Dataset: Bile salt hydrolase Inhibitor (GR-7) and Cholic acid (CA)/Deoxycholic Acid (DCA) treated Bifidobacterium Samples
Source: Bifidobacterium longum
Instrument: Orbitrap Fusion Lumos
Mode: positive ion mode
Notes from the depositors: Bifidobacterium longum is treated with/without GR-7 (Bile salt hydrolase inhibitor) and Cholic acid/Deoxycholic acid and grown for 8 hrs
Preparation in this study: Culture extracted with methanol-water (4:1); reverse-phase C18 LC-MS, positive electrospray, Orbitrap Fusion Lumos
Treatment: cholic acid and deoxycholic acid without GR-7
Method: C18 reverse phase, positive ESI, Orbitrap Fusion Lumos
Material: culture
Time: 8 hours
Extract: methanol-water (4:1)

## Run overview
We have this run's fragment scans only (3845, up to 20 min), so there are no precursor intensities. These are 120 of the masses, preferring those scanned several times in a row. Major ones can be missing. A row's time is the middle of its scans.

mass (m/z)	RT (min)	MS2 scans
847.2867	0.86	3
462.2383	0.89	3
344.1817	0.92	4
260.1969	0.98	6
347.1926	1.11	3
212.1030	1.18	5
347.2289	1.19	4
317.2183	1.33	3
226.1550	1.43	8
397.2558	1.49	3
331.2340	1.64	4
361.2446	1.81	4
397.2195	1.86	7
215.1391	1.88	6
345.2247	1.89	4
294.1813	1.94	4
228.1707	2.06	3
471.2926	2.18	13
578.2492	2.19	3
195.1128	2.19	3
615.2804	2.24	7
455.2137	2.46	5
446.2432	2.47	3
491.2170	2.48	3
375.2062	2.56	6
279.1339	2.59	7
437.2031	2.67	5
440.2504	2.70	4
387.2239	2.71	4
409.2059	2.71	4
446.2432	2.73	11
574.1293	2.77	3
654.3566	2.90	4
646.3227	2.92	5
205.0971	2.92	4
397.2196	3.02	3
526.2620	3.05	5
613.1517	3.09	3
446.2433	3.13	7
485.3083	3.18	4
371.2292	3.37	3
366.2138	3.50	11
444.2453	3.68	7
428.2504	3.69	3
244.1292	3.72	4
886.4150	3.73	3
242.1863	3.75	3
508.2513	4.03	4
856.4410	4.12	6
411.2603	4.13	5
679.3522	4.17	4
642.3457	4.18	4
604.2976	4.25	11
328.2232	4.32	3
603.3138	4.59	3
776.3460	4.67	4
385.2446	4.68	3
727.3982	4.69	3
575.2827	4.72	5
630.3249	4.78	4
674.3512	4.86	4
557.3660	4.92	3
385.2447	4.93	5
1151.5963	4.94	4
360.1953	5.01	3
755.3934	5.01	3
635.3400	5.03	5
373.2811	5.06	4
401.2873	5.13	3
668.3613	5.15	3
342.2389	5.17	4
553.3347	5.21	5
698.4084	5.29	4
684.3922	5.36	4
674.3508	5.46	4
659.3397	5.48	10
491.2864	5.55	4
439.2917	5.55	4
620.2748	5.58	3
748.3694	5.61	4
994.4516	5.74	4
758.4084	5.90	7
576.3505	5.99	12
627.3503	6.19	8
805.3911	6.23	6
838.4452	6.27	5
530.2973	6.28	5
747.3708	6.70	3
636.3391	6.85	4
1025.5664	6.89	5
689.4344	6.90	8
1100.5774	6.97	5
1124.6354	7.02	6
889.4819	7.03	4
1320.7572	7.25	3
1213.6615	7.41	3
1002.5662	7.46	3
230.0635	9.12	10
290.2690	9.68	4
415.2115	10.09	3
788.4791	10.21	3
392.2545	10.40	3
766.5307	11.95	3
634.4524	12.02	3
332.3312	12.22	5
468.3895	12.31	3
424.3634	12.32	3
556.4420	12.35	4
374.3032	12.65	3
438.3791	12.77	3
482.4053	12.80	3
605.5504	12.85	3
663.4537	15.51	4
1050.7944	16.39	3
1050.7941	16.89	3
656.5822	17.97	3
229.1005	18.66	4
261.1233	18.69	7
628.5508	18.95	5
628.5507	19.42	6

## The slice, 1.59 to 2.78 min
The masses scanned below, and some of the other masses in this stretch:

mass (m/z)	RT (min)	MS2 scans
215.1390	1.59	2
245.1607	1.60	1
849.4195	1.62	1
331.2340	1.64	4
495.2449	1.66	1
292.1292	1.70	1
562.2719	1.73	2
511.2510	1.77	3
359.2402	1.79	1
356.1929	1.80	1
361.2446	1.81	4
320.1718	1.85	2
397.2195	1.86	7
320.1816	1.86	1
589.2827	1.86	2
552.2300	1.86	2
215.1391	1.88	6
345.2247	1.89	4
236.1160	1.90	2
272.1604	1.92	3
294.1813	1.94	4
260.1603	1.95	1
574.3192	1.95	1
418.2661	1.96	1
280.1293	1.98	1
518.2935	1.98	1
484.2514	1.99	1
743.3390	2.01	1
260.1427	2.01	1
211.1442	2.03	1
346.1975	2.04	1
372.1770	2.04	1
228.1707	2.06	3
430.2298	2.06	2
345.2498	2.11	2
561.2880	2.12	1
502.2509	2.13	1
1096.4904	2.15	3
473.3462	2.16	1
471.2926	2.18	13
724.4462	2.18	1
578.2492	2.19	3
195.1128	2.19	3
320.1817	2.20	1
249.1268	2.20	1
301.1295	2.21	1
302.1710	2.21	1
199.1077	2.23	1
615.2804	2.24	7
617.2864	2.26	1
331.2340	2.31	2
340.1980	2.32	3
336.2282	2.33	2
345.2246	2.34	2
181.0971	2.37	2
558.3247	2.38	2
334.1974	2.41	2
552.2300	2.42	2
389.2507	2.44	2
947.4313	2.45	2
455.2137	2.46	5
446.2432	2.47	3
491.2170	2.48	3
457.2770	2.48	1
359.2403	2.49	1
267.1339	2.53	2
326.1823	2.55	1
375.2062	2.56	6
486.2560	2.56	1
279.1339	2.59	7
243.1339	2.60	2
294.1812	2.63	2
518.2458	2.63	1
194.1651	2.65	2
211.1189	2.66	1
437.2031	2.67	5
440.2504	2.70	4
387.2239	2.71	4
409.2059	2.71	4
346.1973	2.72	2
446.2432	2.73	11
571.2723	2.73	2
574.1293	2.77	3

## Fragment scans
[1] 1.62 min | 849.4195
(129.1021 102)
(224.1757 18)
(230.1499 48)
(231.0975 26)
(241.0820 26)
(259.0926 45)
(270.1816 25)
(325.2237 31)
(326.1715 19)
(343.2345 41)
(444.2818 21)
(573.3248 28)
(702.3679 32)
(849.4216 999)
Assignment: Small ions: 129.1021 C6H13N2O+.

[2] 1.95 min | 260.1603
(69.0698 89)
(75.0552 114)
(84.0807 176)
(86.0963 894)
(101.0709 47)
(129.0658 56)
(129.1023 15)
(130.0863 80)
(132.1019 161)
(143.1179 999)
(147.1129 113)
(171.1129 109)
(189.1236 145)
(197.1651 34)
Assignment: C11H22N3O4+; most likely C11H21N3O4 as [M+H]+. No structure assigned. Estimated probability 0.99.
Peaks: 69.0698 = C5H9+ (C6H13N3O4 lost) | 75.0552 = C2H7N2O+ (C9H15NO3 lost) | 84.0807 = C5H10N+ (C6H12N2O4 lost) | 86.0963 = C5H12N+ (C6H10N2O4 lost) | 101.0709 = C4H9N2O+ (C7H13NO3 lost) | 129.0658 = C5H9N2O2+ (C6H13NO2 lost) | 130.0863 = C6H12NO2+ (C5H10N2O2 lost) | 132.1019 = C6H14NO2+ (C5H8N2O2 lost) | 143.1179 = C7H15N2O+ (C4H7NO3 lost) | 147.1129 = C6H15N2O2+ (C5H7NO2 lost) | 171.1129 = C8H15N2O2+ (C3H7NO2 lost) | 189.1236 = C8H17N2O3+ (C3H5NO lost)
Structure candidates for C11H21N3O4 [M+H]+, most likely first: 22% Gly-Ile-Ala, CCC(C)C(NC(=O)CN)C(=O)NC(C)C(=O)O | 6% Gly-Leu-Ala, CC(C)CC(NC(=O)CN)C(=O)NC(C)C(=O)O | 5% Gly-Ala-Ile, CCC(C)C(NC(=O)C(C)NC(=O)CN)C(=O)O | 67% something else

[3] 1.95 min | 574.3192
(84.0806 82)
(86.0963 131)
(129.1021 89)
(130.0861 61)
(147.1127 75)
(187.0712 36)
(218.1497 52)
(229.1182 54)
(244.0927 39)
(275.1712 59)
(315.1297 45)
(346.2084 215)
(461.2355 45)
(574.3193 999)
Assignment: C24H44N7O9+; most likely C24H43N7O9 as [M+H]+. No structure assigned. Estimated probability 0.99. Likely class: Carboxylic acids and derivatives.
Peaks: 84.0806 = C5H10N+ | 86.0963 = C5H12N+ | 129.1021 = C6H13N2O+ | 130.0861 = C6H12NO2+ | 147.1127 = C6H15N2O2+ | 187.0712 = C7H11N2O4+ | 218.1497 = C9H20N3O3+ | 229.1182 = C10H17N2O4+ | 244.0927 = C9H14N3O5+ | 275.1712 = C11H23N4O4+ | 315.1297 = C12H19N4O6+ | 346.2084 = C14H28N5O5+ | 461.2355 = C18H33N6O8+ (C6H11NO lost) | 574.3193 = C24H44N7O9+ precursor

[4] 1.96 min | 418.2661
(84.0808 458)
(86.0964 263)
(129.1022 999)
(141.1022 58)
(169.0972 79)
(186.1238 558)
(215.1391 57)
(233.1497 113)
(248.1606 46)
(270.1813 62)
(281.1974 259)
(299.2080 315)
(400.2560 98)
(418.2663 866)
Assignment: C18H36N5O6+; most likely C18H35N5O6 as [M+H]+. No structure assigned. Estimated probability 1.00.
Peaks: 84.0808 = C5H10N+ | 86.0964 = C5H12N+ | 129.1022 = C6H13N2O+ | 141.1022 = C7H13N2O+ | 169.0972 = C8H13N2O2+ | 186.1238 = C8H16N3O2+ | 215.1391 = C10H19N2O3+ | 233.1497 = C10H21N2O4+ (C8H15N3O2 lost) | 248.1606 = C10H22N3O4+ (C8H14N2O2 lost) | 270.1813 = C13H24N3O3+ (C5H12N2O3 lost) | 281.1974 = C14H25N4O2+ (C4H11NO4 lost) | 299.2080 = C14H27N4O3+ (C4H9NO3 lost) | 400.2560 = C18H34N5O5+ (H2O lost) | 418.2663 = C18H36N5O6+ precursor

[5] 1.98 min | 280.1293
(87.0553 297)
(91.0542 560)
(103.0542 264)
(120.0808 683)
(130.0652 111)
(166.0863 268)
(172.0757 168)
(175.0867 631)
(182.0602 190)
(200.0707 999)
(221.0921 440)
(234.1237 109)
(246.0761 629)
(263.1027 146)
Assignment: Level 2: asparaginyl-phenylalanine | C13H17N3O4 | [M+H]+ | NC(=O)CC(N)C(=O)NC(Cc1ccccc1)C(=O)O. Class: Carboxylic acids and derivatives.
Peaks: 87.0553 = C3H7N2O+ (C10H11NO3 lost) | 91.0542 = C7H7+ benzyl/tropylium | 103.0542 = C8H7+ (C5H11N3O4 lost) | 120.0808 = C8H10N+ phenylalanine immonium | 130.0652 = C9H8N+ (C4H10N2O4 lost) | 166.0863 = C9H12NO2+ (piece *NC(Cc1ccccc1)C(=O)O) | 172.0757 = C11H10NO+ (C2H8N2O3 lost) | 175.0867 = C10H11N2O+ (C3H7NO3 lost) | 182.0602 = C12H8NO+ | 200.0707 = C12H10NO2+ | 221.0921 = C11H13N2O3+ (piece *C(N)C(=O)NC(Cc1ccccc1)C(=O)O) | 234.1237 = C12H16N3O2+ (CH2O2 lost) | 263.1027 = C13H15N2O4+ (NH3 lost)

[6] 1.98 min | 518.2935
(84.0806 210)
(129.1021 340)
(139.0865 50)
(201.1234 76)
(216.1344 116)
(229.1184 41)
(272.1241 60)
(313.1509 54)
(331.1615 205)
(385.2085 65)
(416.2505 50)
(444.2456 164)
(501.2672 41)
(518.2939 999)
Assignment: C21H40N7O8+; most likely C21H39N7O8 as [M+H]+. No structure assigned. Estimated probability 0.97. Likely class: Polypeptides.
Peaks: 84.0806 = C5H10N+ | 129.1021 = C6H13N2O+ | 139.0865 = C7H11N2O+ | 201.1234 = C9H17N2O3+ | 216.1344 = C9H18N3O3+ | 229.1184 = C10H17N2O4+ | 272.1241 = C11H18N3O5+ | 313.1509 = C13H21N4O5+ | 331.1615 = C13H23N4O6+ (C8H17N3O2 lost) | 385.2085 = C17H29N4O6+ (C4H11N3O2 lost) | 416.2505 = C18H34N5O6+ (C3H6N2O2 lost) | 444.2456 = C19H34N5O7+ (C2H6N2O lost) | 501.2672 = C21H37N6O8+ (NH3 lost) | 518.2939 = C21H40N7O8+ precursor

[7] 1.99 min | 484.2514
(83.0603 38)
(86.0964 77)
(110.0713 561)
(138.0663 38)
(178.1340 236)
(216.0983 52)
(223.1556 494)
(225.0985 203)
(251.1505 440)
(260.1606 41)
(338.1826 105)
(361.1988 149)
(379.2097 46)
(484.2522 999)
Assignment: C20H34N7O7+; most likely C20H33N7O7 as [M+H]+. No structure assigned. Estimated probability 1.00. Likely class: Polypeptides.
Peaks: 83.0603 = C4H7N2+ | 86.0964 = C5H12N+ | 110.0713 = C5H8N3+ | 138.0663 = C6H8N3O+ | 178.1340 = C10H16N3+ | 223.1556 = C11H19N4O+ | 225.0985 = C9H13N4O3+ | 251.1505 = C12H19N4O2+ | 338.1826 = C15H24N5O4+ (C5H10N2O3 lost) | 361.1988 = C17H25N6O3+ (C3H9NO4 lost) | 484.2522 = C20H34N7O7+ precursor

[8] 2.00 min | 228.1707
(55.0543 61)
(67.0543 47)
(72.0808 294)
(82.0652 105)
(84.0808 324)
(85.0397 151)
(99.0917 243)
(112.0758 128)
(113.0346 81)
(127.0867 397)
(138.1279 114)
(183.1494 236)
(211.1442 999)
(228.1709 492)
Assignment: Ion formula C11H22N3O2+; adduct and structure open. Estimated probability 0.97. Likely class: Carboxylic acids and derivatives.
Peaks: 55.0543 = C4H7+ (C7H15N3O2 lost) | 67.0543 = C5H7+ (C6H15N3O2 lost) | 72.0808 = C4H10N+ (C7H12N2O2 lost) | 82.0652 = C5H8N+ (C6H14N2O2 lost) | 84.0808 = C5H10N+ (C6H12N2O2 lost) | 85.0397 = C3H5N2O+ (C8H17NO lost) | 99.0917 = C5H11N2+ (C6H11NO2 lost) | 112.0758 = C6H10NO+ (C5H12N2O lost) | 113.0346 = C4H5N2O2+ (C7H17N lost) | 127.0867 = C6H11N2O+ (C5H11NO lost) | 138.1279 = C9H16N+ (C2H6N2O2 lost) | 183.1494 = C10H19N2O+ (CH3NO lost) | 211.1442 = C11H19N2O2+ (NH3 lost) | 228.1709 = C11H22N3O2+ precursor
Structure candidates for C11H21N3O2 [M+H]+, most likely first: 10% 3-(4-aminobutyl)-6-propan-2-ylpiperazine-2,5-dione, CC(C)C1NC(=O)C(CCCCN)NC1=O (in silico) | 90% something else

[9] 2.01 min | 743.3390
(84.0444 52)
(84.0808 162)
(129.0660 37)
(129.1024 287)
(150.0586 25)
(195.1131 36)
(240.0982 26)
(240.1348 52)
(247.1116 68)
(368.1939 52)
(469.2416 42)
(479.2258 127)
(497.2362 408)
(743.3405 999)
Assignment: C31H51N8O11S+; most likely C31H50N8O11S as [M+H]+. No structure assigned. Estimated probability 0.91. Likely class: Polypeptides.
Peaks: 84.0444 = C4H6NO+ | 84.0808 = C5H10N+ | 129.0660 = C5H9N2O2+ | 129.1024 = C6H13N2O+ | 150.0586 = C5H12NO2S+ | 240.1348 = C11H18N3O3+ | 743.3405 = C31H51N8O11S+ precursor
Structure candidates for C31H50N8O11S [M+H]+, most likely first: 17% CSCCC(NC(=O)C1CCCN1C(=O)C(CCC(=O)O)NC(=O)C(CCCCN)NC(=O)C(CCC(N)=O)NC(=O)C1CCC(=O)N1)C(=O)O (in silico) | 83% something else

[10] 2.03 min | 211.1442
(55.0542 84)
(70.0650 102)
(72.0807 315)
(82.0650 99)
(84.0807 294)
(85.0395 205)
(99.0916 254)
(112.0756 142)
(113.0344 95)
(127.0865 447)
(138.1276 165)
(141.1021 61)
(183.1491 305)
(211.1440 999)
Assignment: C11H19N2O2+; most likely C11H18N2O2 as [M+H]+. No structure assigned. Estimated probability 0.95. Likely class: Carboxylic acids and derivatives.
Peaks: 55.0542 = C4H7+ (C7H12N2O2 lost) | 70.0650 = C4H8N+ (C7H11NO2 lost) | 72.0807 = C4H10N+ (C7H9NO2 lost) | 82.0650 = C5H8N+ (C6H11NO2 lost) | 84.0807 = C5H10N+ (C6H9NO2 lost) | 85.0395 = C3H5N2O+ (C8H14O lost) | 99.0916 = C5H11N2+ (C6H8O2 lost) | 112.0756 = C6H10NO+ (C5H9NO lost) | 113.0344 = C4H5N2O2+ (C7H14 lost) | 127.0865 = C6H11N2O+ (C5H8O lost) | 138.1276 = C9H16N+ (C2H3NO2 lost) | 141.1021 = C7H13N2O+ (C4H6O lost) | 183.1491 = C10H19N2O+ (CO lost) | 211.1440 = C11H19N2O2+ precursor

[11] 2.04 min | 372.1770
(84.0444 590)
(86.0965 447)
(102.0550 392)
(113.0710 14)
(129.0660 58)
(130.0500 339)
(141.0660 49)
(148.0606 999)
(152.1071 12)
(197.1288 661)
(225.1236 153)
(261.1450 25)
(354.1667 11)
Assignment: C16H26N3O7+; most likely C16H25N3O7 as [M+H]+. No structure assigned. Estimated probability 0.93. Likely class: Polypeptides.
Peaks: 84.0444 = C4H6NO+ | 86.0965 = C5H12N+ | 102.0550 = C4H8NO2+ | 129.0660 = C5H9N2O2+ | 130.0500 = C5H8NO3+ | 141.0660 = C6H9N2O2+ | 148.0606 = C5H10NO4+ | 197.1288 = C10H17N2O2+ (C6H9NO5 lost) | 225.1236 = C11H17N2O3+ (C5H9NO4 lost)
Structure candidates, most likely first: 15% CC(C)CC(NC(=O)C1CCC(=O)N1)C(=O)NC(CCC(=O)O)C(=O)O as [M+H]+ (in silico) | 10% Glu-Leu-Glu, CC(C)CC(NC(=O)C(N)CCC(=O)O)C(=O)NC(CCC(=O)O)C(=O)O as [M+H-H2O]+ | 75% something else

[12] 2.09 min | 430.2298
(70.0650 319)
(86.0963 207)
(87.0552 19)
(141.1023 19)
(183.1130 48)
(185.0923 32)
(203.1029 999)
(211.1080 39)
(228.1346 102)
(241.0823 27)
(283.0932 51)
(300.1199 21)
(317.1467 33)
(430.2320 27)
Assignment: C18H32N5O7+; most likely C18H31N5O7 as [M+H]+. No structure assigned. Estimated probability 1.00. Likely class: Polypeptides.
Peaks: 70.0650 = C4H8N+ | 86.0963 = C5H12N+ | 183.1130 = C9H15N2O2+ | 203.1029 = C8H15N2O4+ | 228.1346 = C10H18N3O3+ | 283.0932 = C12H15N2O6+ (C6H17N3O lost) | 430.2320 = C18H32N5O7+ precursor
Structure candidates for C18H31N5O7 [M+H]+, most likely first: 14% CCC(C)C(N)C(=O)NC(CC(N)=O)C(=O)N1CCCC1C(=O)NC(CO)C(=O)O (in silico) | 86% something else

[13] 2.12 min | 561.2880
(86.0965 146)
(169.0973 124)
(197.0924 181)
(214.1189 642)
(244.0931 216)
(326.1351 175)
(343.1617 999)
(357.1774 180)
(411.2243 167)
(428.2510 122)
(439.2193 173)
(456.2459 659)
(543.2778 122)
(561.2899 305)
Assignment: C23H41N6O10+; most likely C23H40N6O10 as [M+H]+. No structure assigned. Estimated probability 0.97. Likely class: Carboxylic acids and derivatives.
Peaks: 86.0965 = C5H12N+ | 169.0973 = C8H13N2O2+ | 197.0924 = C9H13N2O3+ | 214.1189 = C9H16N3O3+ | 244.0931 = C9H14N3O5+ | 326.1351 = C14H20N3O6+ | 343.1617 = C14H23N4O6+ | 357.1774 = C15H25N4O6+ | 411.2243 = C19H31N4O6+ (C4H10N2O4 lost) | 428.2510 = C19H34N5O6+ (C4H7NO4 lost) | 439.2193 = C20H31N4O7+ (C3H10N2O3 lost) | 456.2459 = C20H34N5O7+ (C3H7NO3 lost) | 543.2778 = C23H39N6O9+ (H2O lost) | 561.2899 = C23H41N6O10+ precursor
Structure candidates for C23H40N6O10 [M+H]+, most likely first: 15% CCC(C)C(NC(=O)C(CCC(=O)O)NC(=O)C(CC(N)=O)NC(=O)C(N)C(C)C)C(=O)NC(CO)C(=O)O (in silico) | 85% something else

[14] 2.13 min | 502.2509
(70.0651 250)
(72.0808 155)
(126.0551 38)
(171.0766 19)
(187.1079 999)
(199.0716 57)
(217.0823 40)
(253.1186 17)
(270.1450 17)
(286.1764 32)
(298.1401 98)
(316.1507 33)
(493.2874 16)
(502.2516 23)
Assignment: C21H36N5O9+; most likely C21H35N5O9 as [M+H]+. No structure assigned. Estimated probability 0.99. Likely class: Polypeptides.
Peaks: 70.0651 = C4H8N+ | 72.0808 = C4H10N+ | 187.1079 = C8H15N2O3+ | 199.0716 = C8H11N2O4+ | 217.0823 = C8H13N2O5+ | 298.1401 = C13H20N3O5+ | 502.2516 = C21H36N5O9+ precursor

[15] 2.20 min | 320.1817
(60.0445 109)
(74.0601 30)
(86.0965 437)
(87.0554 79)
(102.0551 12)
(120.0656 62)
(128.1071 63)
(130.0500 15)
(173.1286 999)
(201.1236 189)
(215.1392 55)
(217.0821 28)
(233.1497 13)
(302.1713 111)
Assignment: C13H26N3O6+; most likely C13H25N3O6 as [M+H]+. No structure assigned. Estimated probability 0.99. Likely class: Polypeptides.
Peaks: 60.0445 = C2H6NO+ | 86.0965 = C5H12N+ | 87.0554 = C3H7N2O+ | 120.0656 = C4H10NO3+ | 128.1071 = C7H14NO+ (C6H12N2O5 lost) | 173.1286 = C8H17N2O2+ (C5H9NO4 lost) | 201.1236 = C9H17N2O3+ (C4H9NO3 lost) | 215.1392 = C10H19N2O3+ (C3H7NO3 lost) | 302.1713 = C13H24N3O5+ (H2O lost)
Structure candidates for C13H25N3O6 [M+H]+, most likely first: 43% Ser-Ile-Thr, CCC(C)C(NC(=O)C(N)CO)C(=O)NC(C(=O)O)C(C)O | 7% Ser-Leu-Thr, CC(C)CC(NC(=O)C(N)CO)C(=O)NC(C(=O)O)C(C)O | 50% something else

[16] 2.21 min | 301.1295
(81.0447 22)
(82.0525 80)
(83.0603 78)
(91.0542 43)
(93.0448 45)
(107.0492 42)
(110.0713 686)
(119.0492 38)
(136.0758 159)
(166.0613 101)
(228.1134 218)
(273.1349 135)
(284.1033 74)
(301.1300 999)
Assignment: C15H17N4O3+; most likely C15H16N4O3 as [M+H]+. No structure assigned. Estimated probability 0.93. Likely class: Carboxylic acids and derivatives.
Peaks: 83.0603 = C4H7N2+ | 91.0542 = C7H7+ | 93.0448 = C5H5N2+ | 107.0492 = C7H7O+ (C8H10N4O2 lost) | 110.0713 = C5H8N3+ (C10H9NO3 lost) | 119.0492 = C8H7O+ (C7H10N4O2 lost) | 136.0758 = C8H10NO+ (C7H7N3O2 lost) | 166.0613 = C7H8N3O2+ (C8H9NO lost) | 228.1134 = C13H14N3O+ (C2H3NO2 lost) | 273.1349 = C14H17N4O2+ (CO lost) | 284.1033 = C15H14N3O3+ (NH3 lost) | 301.1300 = C15H17N4O3+ precursor
Structure candidates, most likely first: 19% O=C1NC(Cc2cnc[nH]2)C(=O)NC1Cc1ccc(O)cc1 as [M+H]+ (in silico) | 5% YH dipeptide, NC(Cc1ccc(O)cc1)C(=O)NC(Cc1cnc[nH]1)C(=O)O as [M+H-H2O]+ | 76% something else

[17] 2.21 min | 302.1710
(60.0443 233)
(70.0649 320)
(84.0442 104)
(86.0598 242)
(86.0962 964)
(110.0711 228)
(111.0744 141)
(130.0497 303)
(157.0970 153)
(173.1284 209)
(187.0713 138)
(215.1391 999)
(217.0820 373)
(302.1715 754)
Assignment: Comes out with scan 15, and the two masses fit one molecule, C13H25N3O6, as [M+H]+ there and [M+H-H2O]+ here. The ion is then C13H24N3O5+.
Peaks: 60.0443 = C2H6NO+ | 70.0649 = C4H8N+ | 84.0442 = C4H6NO+ | 86.0598 = C4H8NO+ | 86.0962 = C5H12N+ | 110.0711 = C5H8N3+ (C8H16O5 lost) | 130.0497 = C5H8NO3+ (C8H16N2O2 lost) | 157.0970 = C7H13N2O2+ (C6H11NO3 lost) | 173.1284 = C8H17N2O2+ (C5H7NO3 lost) | 187.0713 = C7H11N2O4+ (C6H13NO lost) | 215.1391 = C10H19N2O3+ (C3H5NO2 lost) | 217.0820 = C8H13N2O5+ (C5H11N lost) | 302.1715 = C13H24N3O5+ precursor

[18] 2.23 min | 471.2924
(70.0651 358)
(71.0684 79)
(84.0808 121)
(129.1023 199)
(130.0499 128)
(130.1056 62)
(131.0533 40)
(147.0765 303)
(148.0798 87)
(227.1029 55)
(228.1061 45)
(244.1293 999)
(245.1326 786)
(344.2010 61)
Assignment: C21H39N6O6+; most likely C21H38N6O6 as [M+H]+. No structure assigned. Estimated probability 0.96. Likely class: Carboxylic acids and derivatives.
Peaks: 70.0651 = C4H8N+ | 84.0808 = C5H10N+ | 129.1023 = C6H13N2O+ | 130.0499 = C5H8NO3+ | 147.0765 = C5H11N2O3+ | 244.1293 = C10H18N3O4+
Structure candidates for C21H38N6O6 [M+H]+, most likely first: 20% CC(C)C(NC(=O)C(N)CCCCN)C(=O)N1CCCC1C(=O)NC(CCC(N)=O)C(=O)O (in silico) | 80% something else

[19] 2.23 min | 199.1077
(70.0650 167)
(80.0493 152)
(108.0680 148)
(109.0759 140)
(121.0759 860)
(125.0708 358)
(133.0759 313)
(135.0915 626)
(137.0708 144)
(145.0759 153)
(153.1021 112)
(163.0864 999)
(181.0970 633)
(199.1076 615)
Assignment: C9H15N2O3+; most likely C9H14N2O3 as [M+H]+. No structure assigned. Estimated probability 0.99. Likely class: Diazines.
Peaks: 70.0650 = C4H8N+ (C5H7NO3 lost) | 80.0493 = C5H6N+ (C4H9NO3 lost) | 108.0680 = C6H8N2+• | 109.0759 = C6H9N2+ (C3H6O3 lost) | 121.0759 = C7H9N2+ (C2H6O3 lost) | 125.0708 = C6H9N2O+ (C3H6O2 lost) | 133.0759 = C8H9N2+ | 135.0915 = C8H11N2+ (CH2O2 + H2O lost) | 137.0708 = C7H9N2O+ (C2H6O2 lost) | 145.0759 = C9H9N2+ (3 H2O lost) | 153.1021 = C8H13N2O+ (CH2O2 lost) | 163.0864 = C9H11N2O+ (2 H2O lost) | 181.0970 = C9H13N2O2+ (H2O lost) | 199.1076 = C9H15N2O3+ precursor
Structure candidates for C9H14N2O3 [M+H]+, most likely first: 16% 4-(6-methylpyrazin-2-yl)butane-1,2,3-triol, Cc1cncc(CC(O)C(O)CO)n1 | 13% 2-Methyl-3-(2',3',4'-trihydroxybutyl)pyrazine, Cc1nccnc1CC(O)C(O)CO | 71% something else

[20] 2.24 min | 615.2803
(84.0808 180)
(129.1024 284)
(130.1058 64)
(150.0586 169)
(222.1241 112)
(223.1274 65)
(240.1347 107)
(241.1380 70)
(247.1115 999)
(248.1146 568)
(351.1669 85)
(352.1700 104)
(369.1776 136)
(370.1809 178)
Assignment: C26H43N6O9S+; most likely C26H42N6O9S as [M+H]+. No structure assigned. Estimated probability 0.92. Likely class: Polypeptides.
Peaks: 84.0808 = C5H10N+ | 129.1024 = C6H13N2O+ | 150.0586 = C5H12NO2S+ | 222.1241 = C11H16N3O2+ | 240.1347 = C11H18N3O3+ | 248.1146 = C11H14N5O2+ | 351.1669 = C16H23N4O5+
Structure candidates for C26H42N6O9S [M+H]+, most likely first: 20% CSCCC(NC(=O)C1CCCN1C(=O)C(CCC(=O)O)NC(=O)C(CCCCN)NC(=O)C1CCC(=O)N1)C(=O)O (in silico) | 80% something else

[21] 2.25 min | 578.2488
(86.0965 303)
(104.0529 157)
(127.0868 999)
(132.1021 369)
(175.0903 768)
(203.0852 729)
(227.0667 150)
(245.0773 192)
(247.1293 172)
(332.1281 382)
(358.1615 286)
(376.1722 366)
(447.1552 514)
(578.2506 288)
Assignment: C23H40N5O10S+; most likely C23H39N5O10S as [M+H]+. No structure assigned. Estimated probability 0.97. Likely class: Carboxylic acids and derivatives.
Peaks: 86.0965 = C5H12N+ | 104.0529 = C4H10NS+ | 127.0868 = C6H11N2O+ | 132.1021 = C6H14NO2+ | 175.0903 = C7H15N2OS+ | 227.0667 = C9H11N2O5+ | 245.0773 = C9H13N2O6+ | 247.1293 = C10H19N2O5+ | 332.1281 = C13H22N3O5S+ | 358.1615 = C15H24N3O7+ | 578.2506 = C23H40N5O10S+ precursor
Structure candidates for C23H39N5O10S [M+H]+, most likely first: 10% CCC(C)C(NC(=O)C(CC(=O)O)NC(=O)C(CCC(=O)O)NC(=O)C(CCSC)NC(=O)C(C)N)C(=O)O (in silico) | 90% something else

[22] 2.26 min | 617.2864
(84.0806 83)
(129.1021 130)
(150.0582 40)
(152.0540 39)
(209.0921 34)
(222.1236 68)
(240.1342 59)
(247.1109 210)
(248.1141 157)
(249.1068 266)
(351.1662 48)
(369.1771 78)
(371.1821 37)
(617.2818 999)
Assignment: Small ions: 129.1021 C6H13N2O+, 84.0806 C5H10N+. Possible markers: 84.0806 (lysine or pipecolate immonium).

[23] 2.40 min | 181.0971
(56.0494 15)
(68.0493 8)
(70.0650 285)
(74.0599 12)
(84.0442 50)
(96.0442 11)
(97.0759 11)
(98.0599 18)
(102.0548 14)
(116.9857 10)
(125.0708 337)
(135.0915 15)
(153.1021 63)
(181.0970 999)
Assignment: Ion formula C9H13N2O2+; adduct and structure open. Possibly formed in the source. Estimated probability 0.99.
Peaks: 56.0494 = C3H6N+ (C6H7NO2 lost) | 70.0650 = C4H8N+ (C5H5NO2 lost) | 84.0442 = C4H6NO+ (C5H7NO lost) | 98.0599 = C5H8NO+ (C4H5NO lost) | 102.0548 = C4H8NO2+ (C5H5N lost) | 125.0708 = C6H9N2O+ (C3H4O lost) | 135.0915 = C8H11N2+ (CH2O2 lost) | 153.1021 = C8H13N2O+ (CO lost) | 181.0970 = C9H13N2O2+ precursor

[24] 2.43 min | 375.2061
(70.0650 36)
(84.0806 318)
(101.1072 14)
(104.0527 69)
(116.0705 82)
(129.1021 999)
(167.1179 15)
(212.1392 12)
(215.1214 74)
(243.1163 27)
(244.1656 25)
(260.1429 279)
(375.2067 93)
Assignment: C16H31N4O4S+; most likely C16H30N4O4S as [M+H]+. No structure assigned. Estimated probability 1.00. Likely class: Carboxylic acids and derivatives.
Peaks: 84.0806 = C5H10N+ | 104.0527 = C4H10NS+ | 116.0705 = C5H10NO2+ | 129.1021 = C6H13N2O+ | 215.1214 = C10H19N2OS+ (C6H12N2O3 lost) | 260.1429 = C11H22N3O2S+ (C5H9NO2 lost) | 375.2067 = C16H31N4O4S+ precursor
Structure candidates for C16H30N4O4S [M+H]+, most likely first: 47% Met-Lys-Pro, CSCCC(N)C(=O)NC(CCCCN)C(=O)N1CCCC1C(=O)O | 4% Lys-Met-Pro, CSCCC(NC(=O)C(N)CCCCN)C(=O)N1CCCC1C(=O)O | 49% something else

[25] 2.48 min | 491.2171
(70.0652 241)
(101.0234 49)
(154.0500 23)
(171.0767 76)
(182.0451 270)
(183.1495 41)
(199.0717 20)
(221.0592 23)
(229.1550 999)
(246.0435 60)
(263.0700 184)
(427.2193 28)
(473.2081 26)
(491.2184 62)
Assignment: Ion formula C20H35N4O8S+; adduct and structure open. Estimated probability 1.00. Likely class: Polypeptides.
Peaks: 70.0652 = C4H8N+ | 101.0234 = C4H5O3+ | 171.0767 = C7H11N2O3+ | 182.0451 = C8H8NO4+ | 183.1495 = C10H19N2O+ | 229.1550 = C11H21N2O3+ | 246.0435 = C9H12NO5S+ | 491.2184 = C20H35N4O8S+ precursor

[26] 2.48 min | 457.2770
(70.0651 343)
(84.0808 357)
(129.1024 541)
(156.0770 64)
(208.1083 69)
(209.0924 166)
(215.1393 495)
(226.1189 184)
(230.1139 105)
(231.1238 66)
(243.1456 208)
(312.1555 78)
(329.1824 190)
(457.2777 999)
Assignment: C20H37N6O6+; most likely C20H36N6O6 as [M+H]+. No structure assigned. Estimated probability 1.00.
Peaks: 70.0651 = C4H8N+ | 84.0808 = C5H10N+ | 129.1024 = C6H13N2O+ | 156.0770 = C6H10N3O2+ | 208.1083 = C10H14N3O2+ | 209.0924 = C10H13N2O3+ | 215.1393 = C10H19N2O3+ | 226.1189 = C10H16N3O3+ | 230.1139 = C9H16N3O4+ | 231.1238 = C12H15N4O+ | 243.1456 = C10H19N4O3+ | 312.1555 = C14H22N3O5+ (C6H15N3O lost) | 329.1824 = C14H25N4O5+ (C6H12N2O lost) | 457.2777 = C20H37N6O6+ precursor
Structure candidates for C20H36N6O6 [M+H]+, most likely first: 11% CC(C)C(NC(=O)C1CCCN1C(=O)C(CC(N)=O)NC(=O)C(N)CCCCN)C(=O)O (in silico) | 89% something else

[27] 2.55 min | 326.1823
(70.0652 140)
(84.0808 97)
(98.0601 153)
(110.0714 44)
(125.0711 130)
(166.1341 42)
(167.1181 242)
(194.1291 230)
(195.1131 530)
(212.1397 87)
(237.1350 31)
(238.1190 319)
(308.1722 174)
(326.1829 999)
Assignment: C14H24N5O4+; most likely C14H23N5O4 as [M+H]+. No structure assigned. Estimated probability 0.86. Likely class: Carboxylic acids and derivatives.
Peaks: 70.0652 = C4H8N+ | 84.0808 = C5H10N+ | 98.0601 = C5H8NO+ | 110.0714 = C5H8N3+ | 125.0711 = C6H9N2O+ | 166.1341 = C9H16N3+ (C5H8N2O4 lost) | 167.1181 = C9H15N2O+ (C5H9N3O3 lost) | 194.1291 = C10H16N3O+ (C4H8N2O3 lost) | 195.1131 = C10H15N2O2+ (C4H9N3O2 lost) | 212.1397 = C10H18N3O2+ (C4H6N2O2 lost) | 237.1350 = C11H17N4O2+ (C3H7NO2 lost) | 238.1190 = C11H16N3O3+ (C3H8N2O lost) | 308.1722 = C14H22N5O3+ (H2O lost) | 326.1829 = C14H24N5O4+ precursor

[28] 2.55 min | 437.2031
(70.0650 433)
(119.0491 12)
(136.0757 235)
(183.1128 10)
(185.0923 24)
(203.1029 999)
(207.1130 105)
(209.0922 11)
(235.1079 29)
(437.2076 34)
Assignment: C20H29N4O7+; most likely C20H28N4O7 as [M+H]+. No structure assigned. Estimated probability 1.00. Likely class: Polypeptides.
Peaks: 70.0650 = C4H8N+ | 136.0757 = C8H10NO+ | 203.1029 = C8H15N2O4+ | 207.1130 = C11H15N2O2+ | 437.2076 = C20H29N4O7+ precursor
Structure candidates for C20H28N4O7 [M+H]+, most likely first: 10% CC(NC(=O)C(N)Cc1ccc(O)cc1)C(=O)N1CCCC1C(=O)NC(CO)C(=O)O (in silico) | 6% CC(N)C(=O)NC(Cc1ccc(O)cc1)C(=O)N1CCCC1C(=O)NC(CO)C(=O)O (in silico) | 84% something else

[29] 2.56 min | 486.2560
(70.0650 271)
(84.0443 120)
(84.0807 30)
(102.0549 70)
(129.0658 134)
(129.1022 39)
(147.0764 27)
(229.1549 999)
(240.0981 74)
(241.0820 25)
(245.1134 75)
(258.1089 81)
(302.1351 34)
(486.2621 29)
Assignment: C21H36N5O8+; most likely C21H35N5O8 as [M+H]+. No structure assigned. Estimated probability 0.95.
Peaks: 70.0650 = C4H8N+ | 84.0443 = C4H6NO+ | 102.0549 = C4H8NO2+ | 129.0658 = C5H9N2O2+ | 229.1549 = C11H21N2O3+ | 240.0981 = C10H14N3O4+ | 245.1134 = C10H17N2O5+ | 258.1089 = C10H16N3O5+
Structure candidates for C21H35N5O8 [M+H]+, most likely first: 5% CCC(C)C(NC(=O)C1CCCN1C(=O)C(CCC(N)=O)NC(=O)C(N)CCC(=O)O)C(=O)O (in silico) | 5% CC(C)CC(NC(=O)C1CCCN1C(=O)C(CCC(N)=O)NC(=O)C(N)CCC(=O)O)C(=O)O (in silico) | 90% something else

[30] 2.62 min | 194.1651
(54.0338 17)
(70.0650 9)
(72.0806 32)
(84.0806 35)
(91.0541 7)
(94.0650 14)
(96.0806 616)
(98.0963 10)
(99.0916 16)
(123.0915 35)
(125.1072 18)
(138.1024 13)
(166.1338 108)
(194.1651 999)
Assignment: Ion formula C11H20N3+; adduct and structure open. Estimated probability 0.98.
Peaks: 72.0806 = C4H10N+ (C7H10N2 lost) | 84.0806 = C5H10N+ (C6H10N2 lost) | 96.0806 = C6H10N+ (C5H10N2 lost) | 123.0915 = C7H11N2+ (C4H9N lost) | 166.1338 = C9H16N3+ (C2H4 lost) | 194.1651 = C11H20N3+ precursor

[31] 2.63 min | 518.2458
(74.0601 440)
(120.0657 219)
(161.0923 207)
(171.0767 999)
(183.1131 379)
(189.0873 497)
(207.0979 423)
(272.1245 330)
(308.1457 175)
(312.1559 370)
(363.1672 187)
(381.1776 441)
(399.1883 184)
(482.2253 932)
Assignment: C21H36N5O10+; most likely C21H35N5O10 as [M+H]+. No structure assigned. Estimated probability 0.98. Likely class: Polypeptides.
Peaks: 74.0601 = C3H8NO+ | 120.0657 = C4H10NO3+ | 161.0923 = C6H13N2O3+ | 171.0767 = C7H11N2O3+ | 183.1131 = C9H15N2O2+ | 189.0873 = C7H13N2O4+ | 207.0979 = C7H15N2O5+ | 272.1245 = C11H18N3O5+ | 308.1457 = C11H22N3O7+ | 312.1559 = C14H22N3O5+ | 363.1672 = C19H25NO6+• | 482.2253 = C21H32N5O8+ (2 H2O lost)
Structure candidates for C21H35N5O10 [M+H]+, most likely first: 20% CC(C)C(NC(=O)C1CCC(=O)N1)C(=O)NC(C(=O)NC(CO)C(=O)NC(C(=O)O)C(C)O)C(C)O (in silico) | 80% something else

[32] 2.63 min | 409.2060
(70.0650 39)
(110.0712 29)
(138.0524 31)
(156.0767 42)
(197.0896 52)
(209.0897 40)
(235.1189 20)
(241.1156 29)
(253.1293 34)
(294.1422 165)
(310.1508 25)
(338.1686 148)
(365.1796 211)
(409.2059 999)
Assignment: C17H30N4NaO6+; most likely C17H30N4O6 as [M+Na]+. No structure assigned. Estimated probability 1.00.
Peaks: 70.0650 = C4H8N+ | 110.0712 = C5H8N3+ | 138.0524 = C5H9NNaO2+ | 156.0767 = C6H10N3O2+ | 197.0896 = C7H14N2NaO3+ | 209.0897 = C8H14N2NaO3+ | 235.1189 = C11H15N4O2+ | 241.1156 = C9H18N2NaO4+ (C8H12N2O2 lost) | 253.1293 = C11H17N4O3+ (C6H13NaO3 lost) | 294.1422 = C12H21N3NaO4+ (C5H9NO2 lost) | 338.1686 = C14H25N3NaO5+ (C3H5NO lost) | 365.1796 = C15H26N4NaO5+ (C2H4O lost) | 409.2059 = C17H30N4NaO6+ precursor
Structure candidates for C17H30N4O6 [M+Na]+, most likely first: 9% CC(NC(=O)C1CCCN1C(=O)C(NC(=O)C(N)C(C)O)C(C)C)C(=O)O (in silico) | 7% CC(C)C(NC(=O)C(N)C(C)O)C(=O)N1CCCC1C(=O)N(C)CC(=O)O | 84% something else

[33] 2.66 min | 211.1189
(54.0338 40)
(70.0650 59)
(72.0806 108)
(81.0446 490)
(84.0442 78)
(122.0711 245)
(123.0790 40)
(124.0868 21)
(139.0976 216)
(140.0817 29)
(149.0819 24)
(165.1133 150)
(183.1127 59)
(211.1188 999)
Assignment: C9H15N4O2+; most likely C9H14N4O2 as [M+H]+. No structure assigned. Estimated probability 0.95. Likely class: Diazines.
Peaks: 54.0338 = C3H4N+ (C6H11N3O2 lost) | 70.0650 = C4H8N+ (C5H7N3O2 lost) | 72.0806 = C4H10N+ (C5H5N3O2 lost) | 81.0446 = C4H5N2+ (C5H10N2O2 lost) | 84.0442 = C4H6NO+ (C5H9N3O lost) | 122.0711 = C6H8N3+ (C3H7NO2 lost) | 124.0868 = C6H10N3+ (C3H5NO2 lost) | 139.0976 = C6H11N4+ (C3H4O2 lost) | 140.0817 = C6H10N3O+ (C3H5NO lost) | 149.0819 = C7H9N4+ (C2H6O2 lost) | 165.1133 = C8H13N4+ (CH2O2 lost) | 211.1188 = C9H15N4O2+ precursor
Structure candidates for C9H14N4O2 [M+H]+, most likely first: 19% Cc1ncc(CNC(=O)C(C)O)c(N)n1 (in silico) | 81% something else

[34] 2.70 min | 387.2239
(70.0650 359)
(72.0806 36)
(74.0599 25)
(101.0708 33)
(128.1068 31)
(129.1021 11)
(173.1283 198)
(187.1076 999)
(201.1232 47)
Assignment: Appears at about the same time as scan 32, and the two masses fit one molecule, C17H30N4O6, as [M+Na]+ there and [M+H]+ here. So this ion is probably C17H31N4O6+.
Peaks: 70.0650 = C4H8N+ | 173.1283 = C8H17N2O2+ | 187.1076 = C8H15N2O3+ | 201.1232 = C9H17N2O3+ (C8H14N2O3 lost)
Structure candidates for C17H30N4O6 [M+H]+, most likely first: 21% CC(NC(=O)C1CCCN1C(=O)C(NC(=O)C(N)C(C)O)C(C)C)C(=O)O (in silico) | 79% something else

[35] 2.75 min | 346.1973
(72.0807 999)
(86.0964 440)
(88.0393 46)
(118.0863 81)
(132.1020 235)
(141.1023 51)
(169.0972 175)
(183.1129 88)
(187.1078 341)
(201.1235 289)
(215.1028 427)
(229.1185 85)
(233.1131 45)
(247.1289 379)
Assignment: C15H28N3O6+; most likely C15H27N3O6 as [M+H]+. No structure assigned. Estimated probability 0.99. Likely class: Polypeptides.
Peaks: 72.0807 = C4H10N+ | 86.0964 = C5H12N+ | 88.0393 = C3H6NO2+ | 118.0863 = C5H12NO2+ | 132.1020 = C6H14NO2+ | 141.1023 = C7H13N2O+ | 169.0972 = C8H13N2O2+ (C7H15NO4 lost) | 183.1129 = C9H15N2O2+ (C6H13NO4 lost) | 187.1078 = C8H15N2O3+ (C7H13NO3 lost) | 201.1235 = C9H17N2O3+ (C6H11NO3 lost) | 215.1028 = C9H15N2O4+ (C6H13NO2 lost) | 229.1185 = C10H17N2O4+ (C5H11NO2 lost) | 233.1131 = C9H17N2O5+ (C6H11NO lost) | 247.1289 = C10H19N2O5+ (C5H9NO lost)
Structure candidates for C15H27N3O6 [M+H]+, most likely first: 9% Val-Asp-Ile, CCC(C)C(NC(=O)C(CC(=O)O)NC(=O)C(N)C(C)C)C(=O)O | 7% Val-Asp-Leu, CC(C)CC(NC(=O)C(CC(=O)O)NC(=O)C(N)C(C)C)C(=O)O | 84% something else

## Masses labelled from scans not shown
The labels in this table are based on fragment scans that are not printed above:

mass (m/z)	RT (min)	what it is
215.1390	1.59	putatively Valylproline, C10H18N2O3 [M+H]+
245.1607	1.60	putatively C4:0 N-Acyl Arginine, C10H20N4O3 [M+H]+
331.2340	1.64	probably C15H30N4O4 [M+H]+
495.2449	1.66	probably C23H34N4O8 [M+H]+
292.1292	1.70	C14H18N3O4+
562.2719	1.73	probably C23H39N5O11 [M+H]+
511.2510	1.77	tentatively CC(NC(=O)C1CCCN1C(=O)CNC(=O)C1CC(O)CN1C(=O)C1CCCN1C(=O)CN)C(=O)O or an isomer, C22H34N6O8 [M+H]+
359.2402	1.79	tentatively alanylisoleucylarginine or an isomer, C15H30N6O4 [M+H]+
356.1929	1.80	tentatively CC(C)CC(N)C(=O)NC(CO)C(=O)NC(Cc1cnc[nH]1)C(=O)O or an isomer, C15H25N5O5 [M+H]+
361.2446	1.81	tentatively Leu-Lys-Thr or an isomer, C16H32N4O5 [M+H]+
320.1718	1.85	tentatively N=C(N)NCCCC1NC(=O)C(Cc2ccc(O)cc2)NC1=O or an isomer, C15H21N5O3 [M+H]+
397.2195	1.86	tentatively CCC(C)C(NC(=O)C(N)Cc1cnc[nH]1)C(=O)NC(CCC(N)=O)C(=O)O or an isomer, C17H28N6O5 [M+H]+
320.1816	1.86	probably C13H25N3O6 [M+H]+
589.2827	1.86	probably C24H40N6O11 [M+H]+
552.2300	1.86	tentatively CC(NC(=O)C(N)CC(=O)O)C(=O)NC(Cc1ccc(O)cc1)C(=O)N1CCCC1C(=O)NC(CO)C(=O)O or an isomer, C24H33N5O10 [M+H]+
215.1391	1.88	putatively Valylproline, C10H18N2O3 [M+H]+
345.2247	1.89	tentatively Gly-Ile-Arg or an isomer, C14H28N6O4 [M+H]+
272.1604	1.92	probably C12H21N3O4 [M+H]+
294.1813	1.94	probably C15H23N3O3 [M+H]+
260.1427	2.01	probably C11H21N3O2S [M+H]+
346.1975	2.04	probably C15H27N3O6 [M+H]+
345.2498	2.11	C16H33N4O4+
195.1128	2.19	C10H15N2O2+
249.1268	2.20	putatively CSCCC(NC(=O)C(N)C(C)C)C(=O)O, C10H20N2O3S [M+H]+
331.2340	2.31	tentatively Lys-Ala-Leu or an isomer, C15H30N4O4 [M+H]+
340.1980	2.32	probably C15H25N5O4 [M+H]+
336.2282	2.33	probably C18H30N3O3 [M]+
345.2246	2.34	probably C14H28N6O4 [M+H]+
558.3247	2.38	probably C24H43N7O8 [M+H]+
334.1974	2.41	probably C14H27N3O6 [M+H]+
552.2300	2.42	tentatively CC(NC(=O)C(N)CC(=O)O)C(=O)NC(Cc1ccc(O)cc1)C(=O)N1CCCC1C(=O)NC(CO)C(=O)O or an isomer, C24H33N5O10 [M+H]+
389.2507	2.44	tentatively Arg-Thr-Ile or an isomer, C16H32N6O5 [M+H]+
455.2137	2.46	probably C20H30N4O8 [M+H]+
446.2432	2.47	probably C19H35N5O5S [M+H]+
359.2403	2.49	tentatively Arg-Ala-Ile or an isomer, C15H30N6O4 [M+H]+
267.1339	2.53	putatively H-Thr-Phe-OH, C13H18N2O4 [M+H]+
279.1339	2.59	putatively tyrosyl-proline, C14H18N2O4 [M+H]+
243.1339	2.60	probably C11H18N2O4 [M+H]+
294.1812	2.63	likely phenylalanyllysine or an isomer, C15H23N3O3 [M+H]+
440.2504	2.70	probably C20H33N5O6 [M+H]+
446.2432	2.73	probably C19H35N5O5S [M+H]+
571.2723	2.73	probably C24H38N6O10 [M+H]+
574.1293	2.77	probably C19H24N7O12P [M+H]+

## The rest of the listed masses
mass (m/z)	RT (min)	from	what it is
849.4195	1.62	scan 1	unlabelled
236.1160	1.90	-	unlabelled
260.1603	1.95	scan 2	probably C11H21N3O4 [M+H]+
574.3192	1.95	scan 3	probably C24H43N7O9 [M+H]+
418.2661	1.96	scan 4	probably C18H35N5O6 [M+H]+
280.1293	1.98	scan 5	putatively asparaginyl-phenylalanine, C13H17N3O4 [M+H]+
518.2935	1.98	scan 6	probably C21H39N7O8 [M+H]+
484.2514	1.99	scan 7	probably C20H33N7O7 [M+H]+
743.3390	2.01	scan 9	probably C31H50N8O11S [M+H]+
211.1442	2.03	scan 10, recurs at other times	probably C11H18N2O2 [M+H]+ (perhaps background, or a peak's tail)
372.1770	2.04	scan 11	probably C16H25N3O7 [M+H]+
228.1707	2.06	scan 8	C11H22N3O2+
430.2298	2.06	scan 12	probably C18H31N5O7 [M+H]+
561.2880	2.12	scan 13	probably C23H40N6O10 [M+H]+
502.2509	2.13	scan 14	probably C21H35N5O9 [M+H]+
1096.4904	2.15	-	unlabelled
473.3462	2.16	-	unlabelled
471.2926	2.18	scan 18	probably C21H38N6O6 [M+H]+
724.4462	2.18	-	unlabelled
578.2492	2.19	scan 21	probably C23H39N5O10S [M+H]+
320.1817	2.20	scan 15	probably C13H25N3O6 [M+H]+
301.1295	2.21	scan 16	probably C15H16N4O3 [M+H]+
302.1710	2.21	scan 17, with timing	probably [M+H-H2O]+ of the molecule that gives 320.1817 (C13H25N3O6)
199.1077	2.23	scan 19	probably C9H14N2O3 [M+H]+
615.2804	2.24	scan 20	probably C26H42N6O9S [M+H]+
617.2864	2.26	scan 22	unlabelled
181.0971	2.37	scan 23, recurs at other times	C9H13N2O2+ (perhaps background, or a peak's tail)
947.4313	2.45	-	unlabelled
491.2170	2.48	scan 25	C20H35N4O8S+
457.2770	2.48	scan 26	probably C20H36N6O6 [M+H]+
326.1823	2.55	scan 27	probably C14H23N5O4 [M+H]+
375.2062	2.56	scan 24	probably C16H30N4O4S [M+H]+
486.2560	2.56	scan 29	probably C21H35N5O8 [M+H]+
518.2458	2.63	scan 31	probably C21H35N5O10 [M+H]+
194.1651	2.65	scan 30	C11H20N3+
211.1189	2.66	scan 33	probably C9H14N4O2 [M+H]+
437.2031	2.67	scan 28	probably C20H28N4O7 [M+H]+
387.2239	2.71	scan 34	probably C17H30N4O6 [M+H]+
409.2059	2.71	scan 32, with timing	probably [M+Na]+ of the molecule that gives 387.2239 (C17H30N4O6)
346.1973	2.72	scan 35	probably C15H27N3O6 [M+H]+

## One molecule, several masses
- At 2.20 min, 2 masses probably come from one molecule, C13H25N3O6: 320.1817 [M+H]+ and 302.1710 [M+H-H2O]+.
- At 2.71 min, 2 masses probably come from one molecule, C17H30N4O6: 387.2239 [M+H]+ and 409.2059 [M+Na]+.